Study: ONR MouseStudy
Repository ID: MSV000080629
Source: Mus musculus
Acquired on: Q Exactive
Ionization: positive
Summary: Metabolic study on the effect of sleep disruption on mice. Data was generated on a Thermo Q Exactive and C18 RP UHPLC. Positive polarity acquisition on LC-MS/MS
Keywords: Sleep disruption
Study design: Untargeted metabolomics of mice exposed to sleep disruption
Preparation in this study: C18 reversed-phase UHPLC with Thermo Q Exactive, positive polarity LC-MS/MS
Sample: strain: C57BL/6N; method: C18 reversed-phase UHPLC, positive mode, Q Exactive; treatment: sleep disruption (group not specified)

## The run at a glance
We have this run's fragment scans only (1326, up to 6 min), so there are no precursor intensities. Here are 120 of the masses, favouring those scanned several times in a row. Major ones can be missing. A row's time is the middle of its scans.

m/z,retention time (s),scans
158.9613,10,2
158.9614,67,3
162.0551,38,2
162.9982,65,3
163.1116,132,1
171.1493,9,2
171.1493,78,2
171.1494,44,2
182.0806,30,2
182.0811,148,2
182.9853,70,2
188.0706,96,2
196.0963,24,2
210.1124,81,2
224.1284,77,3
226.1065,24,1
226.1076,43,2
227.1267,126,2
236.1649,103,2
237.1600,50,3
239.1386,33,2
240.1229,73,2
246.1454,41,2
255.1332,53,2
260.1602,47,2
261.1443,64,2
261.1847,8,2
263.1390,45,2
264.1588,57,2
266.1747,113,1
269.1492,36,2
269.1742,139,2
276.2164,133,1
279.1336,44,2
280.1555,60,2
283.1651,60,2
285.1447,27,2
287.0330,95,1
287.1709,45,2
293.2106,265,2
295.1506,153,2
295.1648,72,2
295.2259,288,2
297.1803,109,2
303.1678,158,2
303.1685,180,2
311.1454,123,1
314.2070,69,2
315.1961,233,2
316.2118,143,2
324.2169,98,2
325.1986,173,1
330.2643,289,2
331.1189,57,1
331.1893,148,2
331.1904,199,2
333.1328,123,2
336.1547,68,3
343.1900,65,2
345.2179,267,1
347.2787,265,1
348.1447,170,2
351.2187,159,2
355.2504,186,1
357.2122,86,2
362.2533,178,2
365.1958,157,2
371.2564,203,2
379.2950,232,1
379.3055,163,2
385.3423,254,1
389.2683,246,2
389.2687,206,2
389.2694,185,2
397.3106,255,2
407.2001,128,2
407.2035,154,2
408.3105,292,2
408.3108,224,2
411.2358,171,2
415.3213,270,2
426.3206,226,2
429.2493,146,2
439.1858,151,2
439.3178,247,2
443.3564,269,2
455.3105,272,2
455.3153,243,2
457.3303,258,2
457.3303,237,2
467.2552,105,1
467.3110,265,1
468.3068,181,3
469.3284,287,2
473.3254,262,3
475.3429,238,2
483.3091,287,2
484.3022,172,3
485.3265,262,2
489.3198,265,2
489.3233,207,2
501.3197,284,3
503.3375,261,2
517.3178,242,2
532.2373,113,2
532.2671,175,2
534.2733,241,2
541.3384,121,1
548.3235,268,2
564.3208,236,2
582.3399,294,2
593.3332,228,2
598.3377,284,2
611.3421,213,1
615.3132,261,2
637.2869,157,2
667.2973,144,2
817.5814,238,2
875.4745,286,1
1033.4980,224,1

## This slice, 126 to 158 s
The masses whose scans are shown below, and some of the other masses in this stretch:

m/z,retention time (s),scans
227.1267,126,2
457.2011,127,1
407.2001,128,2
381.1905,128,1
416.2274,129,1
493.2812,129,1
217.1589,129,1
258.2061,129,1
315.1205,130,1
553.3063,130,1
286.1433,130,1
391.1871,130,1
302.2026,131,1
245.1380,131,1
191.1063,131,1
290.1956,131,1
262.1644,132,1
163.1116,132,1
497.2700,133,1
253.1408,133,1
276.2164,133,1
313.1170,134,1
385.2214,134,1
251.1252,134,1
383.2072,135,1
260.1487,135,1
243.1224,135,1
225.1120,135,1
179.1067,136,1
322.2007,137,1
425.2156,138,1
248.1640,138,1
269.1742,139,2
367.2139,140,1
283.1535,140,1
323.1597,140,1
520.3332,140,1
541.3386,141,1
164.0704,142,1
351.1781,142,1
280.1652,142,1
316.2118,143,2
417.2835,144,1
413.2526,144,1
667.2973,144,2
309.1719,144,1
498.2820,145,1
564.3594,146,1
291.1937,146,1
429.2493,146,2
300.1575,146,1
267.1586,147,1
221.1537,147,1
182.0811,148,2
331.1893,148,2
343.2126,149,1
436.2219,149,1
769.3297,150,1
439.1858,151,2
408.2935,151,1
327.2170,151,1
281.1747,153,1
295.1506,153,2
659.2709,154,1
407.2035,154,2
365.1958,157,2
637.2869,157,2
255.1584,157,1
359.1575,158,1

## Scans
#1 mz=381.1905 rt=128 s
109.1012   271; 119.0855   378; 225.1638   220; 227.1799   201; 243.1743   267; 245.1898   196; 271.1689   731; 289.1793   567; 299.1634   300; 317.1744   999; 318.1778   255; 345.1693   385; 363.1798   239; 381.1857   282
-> Formula only (level 4): ion C20H29O7+; adduct uncertain.
Fragment ions:
109.1012 C8H13+
119.0855 C9H11+
225.1638 C17H21+
227.1799 C17H23+
243.1743 C17H23O+
245.1898 C17H25O+
271.1689 C18H23O2+
289.1793 C18H25O3+
299.1634 C19H23O3+
317.1744 C19H25O4+
345.1693 C20H25O5+
363.1798 C20H27O6+

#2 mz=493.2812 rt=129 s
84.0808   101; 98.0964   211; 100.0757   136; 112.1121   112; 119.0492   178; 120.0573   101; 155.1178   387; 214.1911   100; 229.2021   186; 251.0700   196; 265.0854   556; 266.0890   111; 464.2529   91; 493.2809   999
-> Tentatively O=C1C2c3cc(ccc3OC2c2ccc(O)cc2)C2CC(O)=NCCCN1CCCCNCCCN2 or a related isomer (C28H36N4O4, [M+H]+). Estimated probability 0.51. Class: 2-arylbenzofuran flavonoids.
Ranked candidates for C28H36N4O4 [M+H]+:
O=C1C2c3cc(ccc3OC2c2ccc(O)cc2)C2CC(O)=NCCCN1CCCCNCCCN2: 0.35
O=C1CC2NCCCNCCCCN(CCCN1)C(=O)C=Cc1ccc(O)c(c1)Oc1ccc2cc1: 0.12
O=C1CC2NCCCNCCCCN(CCCN1)C(=O)C1c3c(cccc32)OC1c1ccc(O)cc1: 0.11
O=C1CC2NCCCCNCCCN(CCCN1)C(=O)C1c3cc2ccc3OC1c1ccc(O)cc1: 0.06
something else: 0.36
Fragment ions:
84.0808 C5H10N+
98.0964 C6H12N+
100.0757 C5H10NO+
112.1121 C7H14N+
119.0492 C8H7O+
120.0573 C8H8O+•
155.1178 C8H15N2O+
214.1911 C11H24N3O+
229.2021 C11H25N4O+
251.0700 C16H11O3+
265.0854 C17H13O3+
464.2529 C27H34N3O4+
493.2809 precursor

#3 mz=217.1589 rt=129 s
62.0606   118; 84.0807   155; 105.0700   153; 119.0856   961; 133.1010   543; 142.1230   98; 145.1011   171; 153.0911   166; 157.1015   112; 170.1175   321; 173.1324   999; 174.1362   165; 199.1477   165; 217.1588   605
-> Mass differences fit H2O to 199.1477. Fragments with one fitting formula: 173.1324 C13H17+, 157.1015 C12H13+, 145.1011 C11H13+, 119.0856 C9H11+, 105.0700 C8H9+.

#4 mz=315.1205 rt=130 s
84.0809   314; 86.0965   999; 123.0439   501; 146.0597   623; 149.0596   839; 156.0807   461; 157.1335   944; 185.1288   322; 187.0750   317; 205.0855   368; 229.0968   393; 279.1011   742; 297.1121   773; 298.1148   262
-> Reads as calcium adduct ion (CaC12H23N2O5+). Estimated probability 0.58.

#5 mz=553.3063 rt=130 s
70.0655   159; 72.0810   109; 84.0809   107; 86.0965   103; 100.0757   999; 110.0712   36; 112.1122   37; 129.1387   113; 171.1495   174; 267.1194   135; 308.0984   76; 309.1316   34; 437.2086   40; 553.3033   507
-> Fragments with one fitting formula: 171.1495 C9H19N2O+, 129.1387 C7H17N2+, 100.0757 C5H10NO+, 86.0965 C5H12N+, 84.0809 C5H10N+, 72.0810 C4H10N+, 70.0655 C4H8N+. Possible markers: 70.0655 (proline immonium).

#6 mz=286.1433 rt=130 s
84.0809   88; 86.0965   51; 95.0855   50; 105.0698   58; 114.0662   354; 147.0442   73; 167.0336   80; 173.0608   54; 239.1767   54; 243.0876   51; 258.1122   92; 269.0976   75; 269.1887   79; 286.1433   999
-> Mass differences fit C2H4 to 258.1122. Fragments with one fitting formula: 114.0662 C4H8N3O+, 105.0698 C8H9+, 95.0855 C7H11+, 86.0965 C5H12N+, 84.0809 C5H10N+. Possible markers: 84.0809 (lysine or pipecolate immonium).

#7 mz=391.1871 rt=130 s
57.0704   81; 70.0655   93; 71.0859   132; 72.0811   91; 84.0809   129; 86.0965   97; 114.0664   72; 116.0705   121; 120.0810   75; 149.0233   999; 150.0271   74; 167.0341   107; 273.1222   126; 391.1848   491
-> Ranked ion formulas (unconfirmed): C20H27N2O6+, score 0.16. Fragments with one fitting formula: 120.0810 C8H10N+, 116.0705 C5H10NO2+, 86.0965 C5H12N+, 84.0809 C5H10N+, 72.0811 C4H10N+, 71.0859 C5H11+, 70.0655 C4H8N+, 57.0704 C4H9+.

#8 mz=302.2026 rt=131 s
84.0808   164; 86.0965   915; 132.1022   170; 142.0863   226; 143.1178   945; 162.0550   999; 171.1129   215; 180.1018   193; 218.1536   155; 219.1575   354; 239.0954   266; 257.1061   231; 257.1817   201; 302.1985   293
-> Mass differences fit CH3NO to 257.1817. Fragments with one fitting formula: 86.0965 C5H12N+, 84.0808 C5H10N+. Possible markers: 86.0965 (leucine or isoleucine immonium), 84.0808 (lysine or pipecolate immonium).

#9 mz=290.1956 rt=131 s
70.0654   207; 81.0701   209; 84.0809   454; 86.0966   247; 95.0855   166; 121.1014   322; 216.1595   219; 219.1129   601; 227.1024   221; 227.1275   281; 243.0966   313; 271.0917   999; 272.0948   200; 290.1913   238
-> Best ion formula, uncertain: C14H28NO5+. This ion alone may not settle the call. Estimated probability 0.62.
Fragment ions:
70.0654 C4H8N+
81.0701 C6H9+
84.0809 C5H10N+
86.0966 C5H12N+
95.0855 C7H11+
216.1595 C11H22NO3+
227.1275 C12H19O4+

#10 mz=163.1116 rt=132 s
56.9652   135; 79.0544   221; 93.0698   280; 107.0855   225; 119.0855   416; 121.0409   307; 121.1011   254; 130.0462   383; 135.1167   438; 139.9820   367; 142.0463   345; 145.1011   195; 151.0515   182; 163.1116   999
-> The ion is C11H15O+.

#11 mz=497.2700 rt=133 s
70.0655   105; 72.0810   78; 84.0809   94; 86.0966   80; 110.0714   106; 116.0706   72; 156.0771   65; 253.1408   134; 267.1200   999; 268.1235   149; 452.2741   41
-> Fragments with one fitting formula: 116.0706 C5H10NO2+, 86.0966 C5H12N+, 84.0809 C5H10N+, 72.0810 C4H10N+, 70.0655 C4H8N+.

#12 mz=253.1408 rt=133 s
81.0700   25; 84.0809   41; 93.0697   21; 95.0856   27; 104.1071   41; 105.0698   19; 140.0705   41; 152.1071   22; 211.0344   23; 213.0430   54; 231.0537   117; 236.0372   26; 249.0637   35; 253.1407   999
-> Fragments with one fitting formula: 104.1071 C5H14NO+, 95.0856 C7H11+, 84.0809 C5H10N+, 81.0700 C6H9+. Possible markers: 104.1071 (choline), 84.0809 (lysine or pipecolate immonium).

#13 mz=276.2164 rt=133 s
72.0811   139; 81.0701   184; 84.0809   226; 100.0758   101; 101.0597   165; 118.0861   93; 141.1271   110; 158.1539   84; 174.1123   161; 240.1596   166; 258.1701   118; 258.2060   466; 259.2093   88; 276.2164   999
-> Ion C14H30NO4+, likely [M+H]+ of C14H29NO4; structure open. Estimated probability 0.76.
Fragment ions:
72.0811 C4H10N+
81.0701 C6H9+
84.0809 C5H10N+
100.0758 C5H10NO+
101.0597 C5H9O2+
118.0861 C5H12NO2+
141.1271 C9H17O+
158.1539 C9H20NO+
174.1123 C8H16NO3+
258.2060 C14H28NO3+
276.2164 precursor

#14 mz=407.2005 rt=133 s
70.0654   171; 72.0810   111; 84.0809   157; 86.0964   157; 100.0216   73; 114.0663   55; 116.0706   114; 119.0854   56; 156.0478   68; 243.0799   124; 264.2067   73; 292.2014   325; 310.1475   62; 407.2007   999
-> Fragments with one fitting formula: 119.0854 C9H11+, 116.0706 C5H10NO2+, 86.0964 C5H12N+, 84.0809 C5H10N+, 72.0810 C4H10N+, 70.0654 C4H8N+. Possible markers: 86.0964 (leucine or isoleucine immonium), 84.0809 (lysine or pipecolate immonium), 70.0654 (proline immonium).

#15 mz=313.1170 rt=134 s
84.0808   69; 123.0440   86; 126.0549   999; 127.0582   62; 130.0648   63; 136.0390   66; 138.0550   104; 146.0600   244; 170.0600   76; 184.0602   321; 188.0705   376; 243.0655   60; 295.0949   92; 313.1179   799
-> Tentatively Calipyridone C, Cc1cc(O)cc(=O)n1C(Cc1c[nH]c2ccccc12)C(=O)O (C17H16N2O4, [M+H]+). Estimated probability 0.50.
Ranked candidates for C17H16N2O4 [M+H]+:
Calipyridone C, Cc1cc(O)cc(=O)n1C(Cc1c[nH]c2ccccc12)C(=O)O: 0.50
2-(2,6-dihydroxyanilino)-3-(1H-indol-3-yl)propanoic acid, O=C(O)C(Cc1c[nH]c2ccccc12)Nc1c(O)cccc1O: 0.03
something else: 0.47
Fragment ions:
84.0808 C5H10N+
123.0440 C7H7O2+
126.0549 C6H8NO2+
130.0648 C9H8N+
136.0390 C7H6NO2+
138.0550 C7H8NO2+
146.0600 C9H8NO+
170.0600 C11H8NO+
184.0602 C8H10NO4+
188.0705 C11H10NO2+
243.0655 C14H11O4+
313.1179 precursor

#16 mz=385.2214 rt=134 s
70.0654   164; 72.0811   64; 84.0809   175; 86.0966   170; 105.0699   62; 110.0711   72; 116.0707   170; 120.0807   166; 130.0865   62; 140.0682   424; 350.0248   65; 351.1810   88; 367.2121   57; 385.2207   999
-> Mass differences fit H2O to 367.2121. Fragments with one fitting formula: 130.0865 C6H12NO2+, 120.0807 C8H10N+, 116.0707 C5H10NO2+, 110.0711 C5H8N3+, 105.0699 C8H9+, 86.0966 C5H12N+, 84.0809 C5H10N+, 72.0811 C4H10N+, 70.0654 C4H8N+. Possible markers: 120.0807 (phenylalanine immonium), 110.0711 (histidine immonium), 86.0966 (leucine or isoleucine immonium).

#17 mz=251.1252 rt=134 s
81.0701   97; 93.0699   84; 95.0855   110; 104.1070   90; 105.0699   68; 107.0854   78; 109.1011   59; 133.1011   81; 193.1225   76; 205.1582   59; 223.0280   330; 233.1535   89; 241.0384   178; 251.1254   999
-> Fragments with one fitting formula: 109.1011 C8H13+, 107.0854 C8H11+, 104.1070 C5H14NO+, 95.0855 C7H11+, 93.0699 C7H9+, 81.0701 C6H9+. Possible markers: 104.1070 (choline).

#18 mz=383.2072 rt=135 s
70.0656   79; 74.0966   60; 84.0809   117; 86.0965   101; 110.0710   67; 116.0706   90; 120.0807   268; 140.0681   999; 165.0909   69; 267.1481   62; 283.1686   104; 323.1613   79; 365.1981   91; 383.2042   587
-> Fragments with one fitting formula: 120.0807 C8H10N+, 116.0706 C5H10NO2+, 110.0710 C5H8N3+, 86.0965 C5H12N+, 84.0809 C5H10N+, 74.0966 C4H12N+, 70.0656 C4H8N+. Possible markers: 120.0807 (phenylalanine immonium).

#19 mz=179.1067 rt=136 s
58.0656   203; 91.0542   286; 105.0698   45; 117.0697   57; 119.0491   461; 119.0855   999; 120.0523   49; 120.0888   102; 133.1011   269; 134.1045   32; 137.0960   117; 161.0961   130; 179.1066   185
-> The ion is C11H15O2+. Estimated probability 1.00.
Fragment ions:
91.0542 C7H7+
105.0698 C8H9+
117.0697 C9H9+
119.0491 C8H7O+
119.0855 C9H11+
137.0960 C9H13O+
161.0961 C11H13O+
179.1066 precursor

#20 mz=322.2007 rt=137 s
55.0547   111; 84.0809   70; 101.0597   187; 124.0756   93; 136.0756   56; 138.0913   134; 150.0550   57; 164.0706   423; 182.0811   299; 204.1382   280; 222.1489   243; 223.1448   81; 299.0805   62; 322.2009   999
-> The ion is C18H28NO4+. Estimated probability 0.98.
Fragment ions:
55.0547 C4H7+
84.0809 C5H10N+
101.0597 C5H9O2+
124.0756 C7H10NO+
136.0756 C8H10NO+
138.0913 C8H12NO+
150.0550 C8H8NO2+
164.0706 C9H10NO2+
182.0811 C9H12NO3+
204.1382 C13H18NO+
222.1489 C13H20NO2+
322.2009 precursor

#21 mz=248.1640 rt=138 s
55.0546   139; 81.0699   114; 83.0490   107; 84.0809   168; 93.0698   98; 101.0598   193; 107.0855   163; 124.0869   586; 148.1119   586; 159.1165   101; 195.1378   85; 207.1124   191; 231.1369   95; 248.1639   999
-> The ion is C15H22NO2+. Estimated probability 0.97.
Fragment ions:
55.0546 C4H7+
81.0699 C6H9+
83.0490 C5H7O+
84.0809 C5H10N+
93.0698 C7H9+
101.0598 C5H9O2+
107.0855 C8H11+
148.1119 C10H14N+
159.1165 C12H15+
195.1378 C12H19O2+
231.1369 C15H19O2+
248.1639 precursor

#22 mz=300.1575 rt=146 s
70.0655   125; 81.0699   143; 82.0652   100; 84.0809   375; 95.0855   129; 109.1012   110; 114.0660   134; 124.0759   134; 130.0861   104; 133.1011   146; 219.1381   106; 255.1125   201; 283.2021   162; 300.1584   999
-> Fragments with one fitting formula: 124.0759 C7H10NO+, 114.0660 C4H8N3O+, 109.1012 C8H13+, 95.0855 C7H11+, 84.0809 C5H10N+, 82.0652 C5H8N+, 81.0699 C6H9+, 70.0655 C4H8N+. Possible markers: 84.0809 (lysine or pipecolate immonium), 70.0655 (proline immonium).

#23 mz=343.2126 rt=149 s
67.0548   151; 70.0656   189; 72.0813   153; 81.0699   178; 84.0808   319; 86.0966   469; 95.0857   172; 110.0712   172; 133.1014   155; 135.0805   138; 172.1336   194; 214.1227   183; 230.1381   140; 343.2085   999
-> Fragments with one fitting formula: 172.1336 C9H18NO2+, 135.0805 C9H11O+, 110.0712 C5H8N3+, 95.0857 C7H11+, 86.0966 C5H12N+, 84.0808 C5H10N+, 81.0699 C6H9+, 72.0813 C4H10N+, 70.0656 C4H8N+, 67.0548 C5H7+. Possible markers: 110.0712 (histidine immonium), 86.0966 (leucine or isoleucine immonium), 84.0808 (lysine or pipecolate immonium).

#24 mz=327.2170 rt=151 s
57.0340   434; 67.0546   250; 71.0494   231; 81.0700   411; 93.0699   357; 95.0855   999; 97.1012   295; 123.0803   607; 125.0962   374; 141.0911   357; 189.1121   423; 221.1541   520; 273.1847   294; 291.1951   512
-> Level 4: C18H31O5+.
Fragment ions:
57.0340 C3H5O+
67.0546 C5H7+
71.0494 C4H7O+
81.0700 C6H9+
93.0699 C7H9+
95.0855 C7H11+
97.1012 C7H13+
123.0803 C8H11O+
125.0962 C8H13O+
141.0911 C8H13O2+
189.1121 C9H17O4+
221.1541 C14H21O2+
273.1847 C18H25O2+
291.1951 C18H27O3+

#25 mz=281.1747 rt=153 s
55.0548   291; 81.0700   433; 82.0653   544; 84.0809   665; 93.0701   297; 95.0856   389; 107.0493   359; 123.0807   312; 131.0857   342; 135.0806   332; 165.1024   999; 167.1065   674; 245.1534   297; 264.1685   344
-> Ranked ion formulas (unconfirmed): C10H26N4O3P+, score 0.14. Mass differences fit 2 H2O to 245.1534. Fragments with one fitting formula: 135.0806 C9H11O+, 131.0857 C10H11+, 123.0807 C8H11O+, 107.0493 C7H7O+, 95.0856 C7H11+, 93.0701 C7H9+, 84.0809 C5H10N+, 82.0653 C5H8N+, 81.0700 C6H9+, 55.0548 C4H7+. Possible markers: 84.0809 (lysine or pipecolate immonium).

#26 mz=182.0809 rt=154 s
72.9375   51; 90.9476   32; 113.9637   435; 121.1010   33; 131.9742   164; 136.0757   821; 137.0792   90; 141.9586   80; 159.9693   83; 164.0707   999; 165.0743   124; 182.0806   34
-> Ion C9H12NO3+, likely [M+H]+ of C9H11NO3; structure open. Estimated probability 0.90.
Fragment ions:
136.0757 C8H10NO+
164.0707 C9H10NO2+
182.0806 precursor

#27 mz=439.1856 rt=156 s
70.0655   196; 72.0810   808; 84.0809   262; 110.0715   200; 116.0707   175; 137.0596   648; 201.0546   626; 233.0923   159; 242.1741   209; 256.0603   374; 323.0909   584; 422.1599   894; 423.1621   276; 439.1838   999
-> Ion C24H27N2O6+, likely [M+H]+ of C24H26N2O6; structure open. This scan alone may not settle the call. Estimated probability 0.78.
Fragment ions:
70.0655 C4H8N+
72.0810 C4H10N+
84.0809 C5H10N+
116.0707 C5H10NO2+
137.0596 C8H9O2+
201.0546 C12H9O3+
233.0923 C12H13N2O3+
256.0603 C14H10NO4+
323.0909 C19H15O5+
422.1599 C24H24NO6+
439.1838 precursor

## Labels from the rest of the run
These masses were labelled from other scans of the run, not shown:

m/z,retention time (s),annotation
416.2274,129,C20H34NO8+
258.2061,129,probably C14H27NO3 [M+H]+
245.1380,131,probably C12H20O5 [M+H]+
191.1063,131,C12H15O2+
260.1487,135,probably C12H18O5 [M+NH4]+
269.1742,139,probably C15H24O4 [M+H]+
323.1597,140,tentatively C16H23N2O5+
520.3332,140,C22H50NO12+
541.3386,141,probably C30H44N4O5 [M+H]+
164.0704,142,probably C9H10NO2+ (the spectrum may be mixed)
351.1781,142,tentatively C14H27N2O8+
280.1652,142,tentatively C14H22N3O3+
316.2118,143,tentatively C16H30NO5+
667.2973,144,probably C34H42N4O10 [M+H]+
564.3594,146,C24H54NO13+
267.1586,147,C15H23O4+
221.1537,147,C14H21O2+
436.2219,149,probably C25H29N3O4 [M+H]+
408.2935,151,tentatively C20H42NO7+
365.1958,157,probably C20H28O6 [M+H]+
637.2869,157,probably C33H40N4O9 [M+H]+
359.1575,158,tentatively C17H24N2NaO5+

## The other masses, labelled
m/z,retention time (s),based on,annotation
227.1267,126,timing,probably [M+H-H2O]+ of the molecule that gives 245.1380 (C12H20O5)
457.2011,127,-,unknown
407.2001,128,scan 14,unknown
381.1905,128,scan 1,C20H29O7+
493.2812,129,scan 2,"tentatively O=C1C2c3cc(ccc3OC2c2ccc(O)cc2)C2CC(O)=NCCCN1CCCCNCCCN2 or an isomer, C28H36N4O4 [M+H]+"
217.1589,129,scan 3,unknown
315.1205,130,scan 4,probably a calcium adduct ion
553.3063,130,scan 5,unknown
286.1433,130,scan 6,unknown
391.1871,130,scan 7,unknown
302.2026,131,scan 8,unknown
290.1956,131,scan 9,tentatively C14H28NO5+
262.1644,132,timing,probably [M+NH4]+ of the molecule that gives 245.1380 (C12H20O5)
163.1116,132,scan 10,probably C11H15O+
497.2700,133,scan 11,unknown
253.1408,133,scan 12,unknown
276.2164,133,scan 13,probably C14H29NO4 [M+H]+
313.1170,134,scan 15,"tentatively Calipyridone C, C17H16N2O4 [M+H]+"
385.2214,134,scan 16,unknown
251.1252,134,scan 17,unknown
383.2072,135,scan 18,unknown
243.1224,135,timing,probably [M+H]+ of the molecule that gives 260.1487 (C12H18O5)
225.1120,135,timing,probably [M+H-H2O]+ of the molecule that gives 260.1487 (C12H18O5)
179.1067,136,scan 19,C11H15O2+
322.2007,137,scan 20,C18H28NO4+
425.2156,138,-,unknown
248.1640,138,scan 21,C15H22NO2+
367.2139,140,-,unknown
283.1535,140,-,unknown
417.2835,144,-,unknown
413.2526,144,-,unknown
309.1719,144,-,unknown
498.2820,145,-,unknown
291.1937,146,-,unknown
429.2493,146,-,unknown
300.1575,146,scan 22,unknown
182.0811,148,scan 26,probably C9H11NO3 [M+H]+
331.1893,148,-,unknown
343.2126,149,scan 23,unknown
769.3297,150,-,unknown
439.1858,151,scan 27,probably C24H26N2O6 [M+H]+
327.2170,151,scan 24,C18H31O5+
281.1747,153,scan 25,unknown
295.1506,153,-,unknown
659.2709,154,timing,probably [M+Na]+ of the molecule that gives 637.2869 (C33H40N4O9)
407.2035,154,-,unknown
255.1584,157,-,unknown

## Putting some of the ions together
- At 131 s, 3 masses probably come from one molecule, C12H20O5: 245.1380 [M+H]+, 262.1644 [M+NH4]+ and 227.1267 [M+H-H2O]+.
- At 135 s, 3 masses probably come from one molecule, C12H18O5: 260.1487 [M+NH4]+, 243.1224 [M+H]+ and 225.1120 [M+H-H2O]+.
- At 157 s, 2 masses probably come from one molecule, C33H40N4O9: 637.2869 [M+H]+ and 659.2709 [M+Na]+.